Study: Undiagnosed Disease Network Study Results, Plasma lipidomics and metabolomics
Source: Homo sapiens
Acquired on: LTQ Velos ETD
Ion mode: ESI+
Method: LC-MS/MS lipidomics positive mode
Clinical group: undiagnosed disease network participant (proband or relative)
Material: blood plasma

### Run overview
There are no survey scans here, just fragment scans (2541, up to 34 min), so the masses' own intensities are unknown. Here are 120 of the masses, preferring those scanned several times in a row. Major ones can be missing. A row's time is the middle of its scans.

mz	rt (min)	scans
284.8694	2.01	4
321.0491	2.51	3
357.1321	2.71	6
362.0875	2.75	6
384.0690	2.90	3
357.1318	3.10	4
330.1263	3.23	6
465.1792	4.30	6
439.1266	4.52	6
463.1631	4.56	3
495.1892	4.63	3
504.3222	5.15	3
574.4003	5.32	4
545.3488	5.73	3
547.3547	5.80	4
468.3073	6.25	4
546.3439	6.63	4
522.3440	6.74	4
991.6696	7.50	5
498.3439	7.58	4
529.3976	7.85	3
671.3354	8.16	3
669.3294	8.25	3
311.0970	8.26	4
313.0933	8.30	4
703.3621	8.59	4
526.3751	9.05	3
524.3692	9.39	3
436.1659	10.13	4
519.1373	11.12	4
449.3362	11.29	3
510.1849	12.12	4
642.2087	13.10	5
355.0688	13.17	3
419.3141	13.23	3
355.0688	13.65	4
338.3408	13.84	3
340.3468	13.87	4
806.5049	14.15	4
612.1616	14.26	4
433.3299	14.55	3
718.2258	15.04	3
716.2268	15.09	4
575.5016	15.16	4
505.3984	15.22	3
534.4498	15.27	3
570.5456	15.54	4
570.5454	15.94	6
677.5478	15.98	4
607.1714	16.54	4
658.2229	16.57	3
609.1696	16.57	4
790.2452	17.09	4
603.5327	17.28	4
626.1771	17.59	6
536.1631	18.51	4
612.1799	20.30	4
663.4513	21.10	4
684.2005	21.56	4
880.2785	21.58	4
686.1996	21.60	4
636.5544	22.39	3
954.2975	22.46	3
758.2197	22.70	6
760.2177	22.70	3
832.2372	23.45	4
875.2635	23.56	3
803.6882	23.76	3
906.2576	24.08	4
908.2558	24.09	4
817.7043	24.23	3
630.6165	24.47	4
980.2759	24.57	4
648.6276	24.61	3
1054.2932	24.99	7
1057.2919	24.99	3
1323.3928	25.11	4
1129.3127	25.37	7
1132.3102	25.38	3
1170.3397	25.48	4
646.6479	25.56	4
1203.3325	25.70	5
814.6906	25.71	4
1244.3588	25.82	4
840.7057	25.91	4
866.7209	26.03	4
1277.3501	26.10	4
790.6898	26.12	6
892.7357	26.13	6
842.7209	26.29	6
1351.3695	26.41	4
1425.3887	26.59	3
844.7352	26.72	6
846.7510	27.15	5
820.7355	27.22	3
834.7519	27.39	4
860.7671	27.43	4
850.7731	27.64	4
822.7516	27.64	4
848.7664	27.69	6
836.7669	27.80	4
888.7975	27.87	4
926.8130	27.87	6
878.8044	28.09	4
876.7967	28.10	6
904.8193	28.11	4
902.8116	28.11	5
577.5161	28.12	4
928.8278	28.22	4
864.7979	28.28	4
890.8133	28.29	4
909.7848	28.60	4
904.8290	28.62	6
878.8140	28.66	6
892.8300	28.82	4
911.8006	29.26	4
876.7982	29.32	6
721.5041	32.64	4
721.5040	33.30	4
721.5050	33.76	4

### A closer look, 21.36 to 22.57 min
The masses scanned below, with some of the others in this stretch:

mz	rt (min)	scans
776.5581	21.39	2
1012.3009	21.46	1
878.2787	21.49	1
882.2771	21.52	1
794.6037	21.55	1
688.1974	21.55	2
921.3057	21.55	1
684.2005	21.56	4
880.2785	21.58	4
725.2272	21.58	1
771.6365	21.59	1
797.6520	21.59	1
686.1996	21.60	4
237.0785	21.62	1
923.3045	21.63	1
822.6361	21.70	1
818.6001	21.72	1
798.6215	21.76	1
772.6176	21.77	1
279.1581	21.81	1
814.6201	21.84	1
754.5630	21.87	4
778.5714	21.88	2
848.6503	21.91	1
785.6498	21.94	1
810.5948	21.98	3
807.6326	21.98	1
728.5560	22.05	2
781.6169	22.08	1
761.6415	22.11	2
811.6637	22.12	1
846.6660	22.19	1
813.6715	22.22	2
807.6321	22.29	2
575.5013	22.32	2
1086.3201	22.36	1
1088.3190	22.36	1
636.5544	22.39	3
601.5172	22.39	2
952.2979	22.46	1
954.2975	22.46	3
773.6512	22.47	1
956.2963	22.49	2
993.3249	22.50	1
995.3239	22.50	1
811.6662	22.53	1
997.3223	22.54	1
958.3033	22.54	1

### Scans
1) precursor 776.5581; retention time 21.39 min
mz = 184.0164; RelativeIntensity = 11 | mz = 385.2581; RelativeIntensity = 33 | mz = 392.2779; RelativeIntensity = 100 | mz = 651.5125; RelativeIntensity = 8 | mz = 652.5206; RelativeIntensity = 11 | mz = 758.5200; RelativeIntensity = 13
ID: Best ion formula, uncertain: C45H79NO7P+. This scan alone may not settle the call. (p = 0.67)

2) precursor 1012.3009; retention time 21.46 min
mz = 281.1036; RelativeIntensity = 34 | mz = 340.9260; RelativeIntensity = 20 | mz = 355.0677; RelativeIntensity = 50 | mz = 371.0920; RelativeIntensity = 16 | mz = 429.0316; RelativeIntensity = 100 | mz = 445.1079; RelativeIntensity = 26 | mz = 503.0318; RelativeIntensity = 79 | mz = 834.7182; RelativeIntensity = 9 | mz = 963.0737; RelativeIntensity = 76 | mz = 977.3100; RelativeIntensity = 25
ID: Reads as siloxane background ion. This scan alone may not settle the call. (p = 0.93)

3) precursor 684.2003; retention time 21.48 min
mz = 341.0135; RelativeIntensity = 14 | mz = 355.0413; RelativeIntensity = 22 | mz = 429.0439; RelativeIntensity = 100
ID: Reads as siloxane background ion. This scan alone may not settle the call. (p = 0.93)

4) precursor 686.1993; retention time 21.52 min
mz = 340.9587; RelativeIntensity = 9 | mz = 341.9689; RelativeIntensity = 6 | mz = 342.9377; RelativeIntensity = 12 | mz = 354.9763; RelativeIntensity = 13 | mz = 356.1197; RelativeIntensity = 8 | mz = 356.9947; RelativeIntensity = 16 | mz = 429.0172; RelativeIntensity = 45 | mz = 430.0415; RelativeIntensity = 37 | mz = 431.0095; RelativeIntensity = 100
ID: Reads as siloxane background ion. This scan alone may not settle the call. (p = 0.93)

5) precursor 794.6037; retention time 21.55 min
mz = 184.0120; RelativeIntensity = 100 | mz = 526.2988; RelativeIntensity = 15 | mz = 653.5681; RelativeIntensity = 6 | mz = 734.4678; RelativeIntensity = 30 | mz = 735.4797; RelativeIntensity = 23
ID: Tentatively the lipid PC 38:3 (C46H86NO8P, [M+H-H2O]+). (p = 0.59)

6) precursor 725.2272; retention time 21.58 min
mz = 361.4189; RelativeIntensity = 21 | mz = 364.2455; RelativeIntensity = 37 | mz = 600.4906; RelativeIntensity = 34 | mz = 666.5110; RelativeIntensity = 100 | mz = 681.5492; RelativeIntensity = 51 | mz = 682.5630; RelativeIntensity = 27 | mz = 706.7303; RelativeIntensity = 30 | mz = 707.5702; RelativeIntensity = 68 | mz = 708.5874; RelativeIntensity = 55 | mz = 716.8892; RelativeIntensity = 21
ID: Best ion formula, uncertain: C33H41O18+. This scan alone may not settle the call. Much of the strong signal is not assigned to this ion.

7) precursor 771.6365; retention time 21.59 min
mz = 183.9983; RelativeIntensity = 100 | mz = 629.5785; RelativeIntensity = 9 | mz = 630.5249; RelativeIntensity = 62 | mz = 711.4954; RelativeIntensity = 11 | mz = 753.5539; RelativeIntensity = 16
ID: Best ion formula, uncertain: C44H88N2O6P+. This scan alone may not settle the call. Much of the strong signal is not assigned to this ion.

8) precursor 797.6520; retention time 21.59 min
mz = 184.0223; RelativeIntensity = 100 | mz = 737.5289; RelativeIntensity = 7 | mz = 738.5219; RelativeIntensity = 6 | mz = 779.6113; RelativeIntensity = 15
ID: Best ion formula, uncertain: C46H90N2O6P+. This scan alone may not settle the call.

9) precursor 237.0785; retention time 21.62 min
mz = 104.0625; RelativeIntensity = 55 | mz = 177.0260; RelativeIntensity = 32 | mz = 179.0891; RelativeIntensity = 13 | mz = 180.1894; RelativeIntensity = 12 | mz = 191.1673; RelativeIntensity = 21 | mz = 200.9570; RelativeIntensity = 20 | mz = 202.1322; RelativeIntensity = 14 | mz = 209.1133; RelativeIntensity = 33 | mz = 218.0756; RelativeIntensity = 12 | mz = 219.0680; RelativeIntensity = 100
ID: Neutral losses: H2O to 219.0680. Best ion formula, uncertain: C12H14ClN2O+. Much of the strong signal is not assigned to this ion.

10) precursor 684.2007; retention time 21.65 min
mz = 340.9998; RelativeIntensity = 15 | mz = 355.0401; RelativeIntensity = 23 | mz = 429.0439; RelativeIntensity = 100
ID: Reads as siloxane background ion. This scan alone may not settle the call. (p = 0.93)

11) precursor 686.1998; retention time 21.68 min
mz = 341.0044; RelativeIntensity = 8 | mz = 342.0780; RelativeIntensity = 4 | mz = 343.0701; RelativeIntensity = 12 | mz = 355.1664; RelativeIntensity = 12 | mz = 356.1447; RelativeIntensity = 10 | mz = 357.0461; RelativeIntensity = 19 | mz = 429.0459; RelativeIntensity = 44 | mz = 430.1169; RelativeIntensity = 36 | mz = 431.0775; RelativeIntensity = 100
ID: Reads as siloxane background ion. This scan alone may not settle the call. (p = 0.93)

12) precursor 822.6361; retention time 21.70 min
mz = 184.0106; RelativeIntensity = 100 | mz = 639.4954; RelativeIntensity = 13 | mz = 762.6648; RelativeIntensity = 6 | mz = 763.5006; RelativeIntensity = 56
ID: Best ion formula, uncertain: C48H89NO7P+. This scan alone may not settle the call. Much of the strong signal is not assigned to this ion.

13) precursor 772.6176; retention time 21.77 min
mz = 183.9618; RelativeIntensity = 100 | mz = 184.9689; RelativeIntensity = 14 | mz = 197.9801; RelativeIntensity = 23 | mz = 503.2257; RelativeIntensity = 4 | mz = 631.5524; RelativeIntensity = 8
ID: Best ion formula, uncertain: C44H87NO7P+. This scan alone may not settle the call. Much of the strong signal is not assigned to this ion.

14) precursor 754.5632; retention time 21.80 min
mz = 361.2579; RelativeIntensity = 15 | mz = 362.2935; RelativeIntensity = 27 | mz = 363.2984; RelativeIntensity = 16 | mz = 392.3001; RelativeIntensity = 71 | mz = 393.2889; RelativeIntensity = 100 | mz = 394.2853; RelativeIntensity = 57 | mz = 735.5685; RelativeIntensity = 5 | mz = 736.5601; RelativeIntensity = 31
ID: Best ion formula, uncertain: C43H79NO7P+. What was isolated is the M+2 isotope of that ion.

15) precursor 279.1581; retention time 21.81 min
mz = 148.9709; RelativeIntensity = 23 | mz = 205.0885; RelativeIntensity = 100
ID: Best ion formula, uncertain: C16H23O4+. Much of the strong signal is not assigned to this ion.

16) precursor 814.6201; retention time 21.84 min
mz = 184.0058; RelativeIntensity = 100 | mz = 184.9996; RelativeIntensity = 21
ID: Best ion formula, uncertain: C46H87NO8P+. What was isolated is the M+2 isotope of that ion.

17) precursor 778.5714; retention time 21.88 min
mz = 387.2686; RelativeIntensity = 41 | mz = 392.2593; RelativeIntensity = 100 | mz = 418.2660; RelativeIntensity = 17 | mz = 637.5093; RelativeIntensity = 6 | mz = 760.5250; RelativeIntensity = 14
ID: Best ion formula, uncertain: C45H81NO7P+. This scan alone may not settle the call.

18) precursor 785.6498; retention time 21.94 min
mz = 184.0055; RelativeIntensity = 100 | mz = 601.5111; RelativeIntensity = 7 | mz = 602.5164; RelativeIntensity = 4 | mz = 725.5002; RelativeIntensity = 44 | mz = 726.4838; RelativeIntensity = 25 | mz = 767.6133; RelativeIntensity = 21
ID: Best ion formula, uncertain: C45H90N2O6P+. This scan alone may not settle the call.

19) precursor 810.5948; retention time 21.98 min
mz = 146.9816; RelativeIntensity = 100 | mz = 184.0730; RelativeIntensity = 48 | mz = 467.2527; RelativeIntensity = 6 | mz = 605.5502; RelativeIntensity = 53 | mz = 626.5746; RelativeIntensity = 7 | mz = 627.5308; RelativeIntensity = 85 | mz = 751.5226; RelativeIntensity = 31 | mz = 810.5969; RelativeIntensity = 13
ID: Neutral losses: C3H9N to 751.5226. Composition C44H86NNaO8P+; not identified further. This scan alone may not settle the call. (p = 0.92)

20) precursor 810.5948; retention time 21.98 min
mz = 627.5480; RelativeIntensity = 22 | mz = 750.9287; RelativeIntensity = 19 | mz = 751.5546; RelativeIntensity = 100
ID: Best ion formula, uncertain: C44H86NNaO8P+. This scan alone may not settle the call.

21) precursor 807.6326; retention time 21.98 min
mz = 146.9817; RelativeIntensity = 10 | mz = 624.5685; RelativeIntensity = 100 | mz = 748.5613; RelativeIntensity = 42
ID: Neutral losses: C3H9N to 748.5613. Tentatively the lipid SM 40:2;O2 (C45H89N2O6P, [M+Na]+). (p = 0.51)

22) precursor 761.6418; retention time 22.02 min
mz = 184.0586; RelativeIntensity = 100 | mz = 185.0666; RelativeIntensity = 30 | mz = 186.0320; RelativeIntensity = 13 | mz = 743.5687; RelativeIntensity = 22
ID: Best ion formula, uncertain: C43H88N2O6P+. What was isolated is the M+2 isotope of that ion.

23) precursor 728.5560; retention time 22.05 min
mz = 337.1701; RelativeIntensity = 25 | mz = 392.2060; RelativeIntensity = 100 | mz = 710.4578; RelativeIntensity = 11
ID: Best ion formula, uncertain: C41H79NO7P+. This scan alone may not settle the call.

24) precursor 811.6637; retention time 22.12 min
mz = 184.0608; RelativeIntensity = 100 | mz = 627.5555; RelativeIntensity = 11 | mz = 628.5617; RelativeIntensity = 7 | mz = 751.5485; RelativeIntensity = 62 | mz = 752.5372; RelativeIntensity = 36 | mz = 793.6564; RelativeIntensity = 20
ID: Neutral losses: H2O to 793.6564. Best ion formula, uncertain: C47H92N2O6P+. This scan alone may not settle the call.

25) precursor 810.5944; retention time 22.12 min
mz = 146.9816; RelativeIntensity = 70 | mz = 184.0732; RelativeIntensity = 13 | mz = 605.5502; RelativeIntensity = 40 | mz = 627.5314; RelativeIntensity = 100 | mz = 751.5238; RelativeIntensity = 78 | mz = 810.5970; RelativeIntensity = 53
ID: Neutral losses: C3H9N to 751.5238. Best ion formula, uncertain: C44H86NNaO8P+. This scan alone may not settle the call. (p = 0.78)

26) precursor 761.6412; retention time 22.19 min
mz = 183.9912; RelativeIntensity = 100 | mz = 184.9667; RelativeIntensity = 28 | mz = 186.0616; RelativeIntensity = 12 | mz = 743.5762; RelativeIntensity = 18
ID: Tentatively the lipid SM 38:1;O2 (C43H87N2O6P, [M+H]+). What was isolated is the M+2 isotope of that ion. (p = 0.59)

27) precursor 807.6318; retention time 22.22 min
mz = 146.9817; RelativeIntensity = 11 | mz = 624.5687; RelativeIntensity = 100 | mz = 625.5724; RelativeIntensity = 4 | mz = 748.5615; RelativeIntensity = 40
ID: Neutral losses: C3H9N to 748.5615. Tentatively the lipid SM 40:2;O2 (C45H89N2O6P, [M+Na]+). (p = 0.51)

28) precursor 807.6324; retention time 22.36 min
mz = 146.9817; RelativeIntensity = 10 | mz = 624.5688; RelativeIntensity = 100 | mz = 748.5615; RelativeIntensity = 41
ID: Neutral losses: C3H9N to 748.5615. Tentatively the lipid SM 40:2;O2 (C45H89N2O6P, [M+Na]+). (p = 0.51)

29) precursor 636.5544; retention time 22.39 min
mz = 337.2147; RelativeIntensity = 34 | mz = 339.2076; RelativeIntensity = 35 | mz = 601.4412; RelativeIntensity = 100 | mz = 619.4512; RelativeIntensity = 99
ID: Best ion formula, uncertain: C39H74NO5+. This scan alone may not settle the call. Much of the strong signal is not assigned to this ion.

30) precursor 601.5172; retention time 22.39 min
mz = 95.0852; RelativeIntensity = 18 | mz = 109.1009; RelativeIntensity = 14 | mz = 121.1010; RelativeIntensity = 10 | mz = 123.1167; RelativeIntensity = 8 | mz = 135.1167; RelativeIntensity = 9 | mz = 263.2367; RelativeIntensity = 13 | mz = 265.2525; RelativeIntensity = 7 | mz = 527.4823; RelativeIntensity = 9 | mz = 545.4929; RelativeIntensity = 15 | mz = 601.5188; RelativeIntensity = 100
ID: Best ion formula, uncertain: C39H69O4+. (p = 0.85)

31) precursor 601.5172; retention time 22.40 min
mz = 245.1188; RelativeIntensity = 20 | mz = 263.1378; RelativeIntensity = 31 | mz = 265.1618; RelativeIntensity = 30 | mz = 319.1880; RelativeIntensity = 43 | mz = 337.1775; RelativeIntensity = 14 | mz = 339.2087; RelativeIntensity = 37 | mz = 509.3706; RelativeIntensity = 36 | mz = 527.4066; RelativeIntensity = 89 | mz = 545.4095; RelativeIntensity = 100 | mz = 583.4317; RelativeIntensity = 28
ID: Best ion formula, uncertain: C39H69O4+. This scan alone may not settle the call. Much of the strong signal is not assigned to this ion.

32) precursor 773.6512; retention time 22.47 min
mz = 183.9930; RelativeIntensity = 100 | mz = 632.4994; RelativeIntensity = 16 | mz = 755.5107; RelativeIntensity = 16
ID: Best ion formula, uncertain: C44H90N2O6P+.

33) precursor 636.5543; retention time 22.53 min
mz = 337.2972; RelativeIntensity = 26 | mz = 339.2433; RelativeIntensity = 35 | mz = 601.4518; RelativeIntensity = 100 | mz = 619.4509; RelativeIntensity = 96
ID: Best ion formula, uncertain: C39H74NO5+. This scan alone may not settle the call. Much of the strong signal is not assigned to this ion.

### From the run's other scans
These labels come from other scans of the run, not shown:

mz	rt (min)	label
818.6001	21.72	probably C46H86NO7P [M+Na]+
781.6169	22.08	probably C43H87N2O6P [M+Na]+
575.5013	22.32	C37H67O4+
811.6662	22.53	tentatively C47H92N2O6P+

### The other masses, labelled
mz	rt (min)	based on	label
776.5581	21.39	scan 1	tentatively C45H79NO7P+
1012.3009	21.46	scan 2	probably a siloxane background ion
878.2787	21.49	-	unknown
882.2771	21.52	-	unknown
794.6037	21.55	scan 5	tentatively PC 38:3, C46H86NO8P [M+H-H2O]+
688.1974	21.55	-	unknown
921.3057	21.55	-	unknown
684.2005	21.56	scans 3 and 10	probably a siloxane background ion
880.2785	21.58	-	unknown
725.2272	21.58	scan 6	tentatively C33H41O18+ (the spectrum may be mixed)
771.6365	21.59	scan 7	tentatively C44H88N2O6P+ (the spectrum may be mixed)
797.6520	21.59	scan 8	tentatively C46H90N2O6P+
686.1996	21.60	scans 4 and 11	probably a siloxane background ion
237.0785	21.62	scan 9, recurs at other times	tentatively C12H14ClN2O+ (the spectrum may be mixed) (perhaps background, or a peak's tail)
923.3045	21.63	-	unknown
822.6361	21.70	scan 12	tentatively C48H89NO7P+ (the spectrum may be mixed)
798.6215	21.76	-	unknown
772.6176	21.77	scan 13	tentatively C44H87NO7P+ (the spectrum may be mixed)
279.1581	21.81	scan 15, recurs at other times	tentatively C16H23O4+ (the spectrum may be mixed) (perhaps background, or a peak's tail)
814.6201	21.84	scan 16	perhaps an isotope peak of C46H87NO8P+
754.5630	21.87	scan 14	perhaps an isotope peak of C43H79NO7P+
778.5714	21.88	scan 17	tentatively C45H81NO7P+
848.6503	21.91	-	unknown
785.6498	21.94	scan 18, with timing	probably [M+H]+ of the molecule that gives 807.6326 (tentatively SM 40:2;O2)
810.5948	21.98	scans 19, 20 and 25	probably C44H86NNaO8P+
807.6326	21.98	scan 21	tentatively SM 40:2;O2, C45H89N2O6P [M+Na]+
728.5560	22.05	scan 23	tentatively C41H79NO7P+
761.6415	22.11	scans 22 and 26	perhaps an isotope peak of C43H88N2O6P+
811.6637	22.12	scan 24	tentatively C47H92N2O6P+
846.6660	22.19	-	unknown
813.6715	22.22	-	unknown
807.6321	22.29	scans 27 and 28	tentatively SM 40:2;O2, C45H89N2O6P [M+Na]+
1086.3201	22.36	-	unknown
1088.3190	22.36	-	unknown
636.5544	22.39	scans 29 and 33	tentatively C39H74NO5+ (the spectrum may be mixed)
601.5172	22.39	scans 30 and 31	tentatively C39H69O4+
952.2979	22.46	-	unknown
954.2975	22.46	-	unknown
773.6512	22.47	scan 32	tentatively C44H90N2O6P+
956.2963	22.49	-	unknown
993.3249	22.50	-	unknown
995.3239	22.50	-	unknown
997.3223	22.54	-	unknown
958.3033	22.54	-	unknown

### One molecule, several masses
- At 21.98 min, 2 masses probably come from one molecule, tentatively SM 40:2;O2 (C45H89N2O6P): 807.6326 [M+Na]+ and 785.6498 [M+H]+.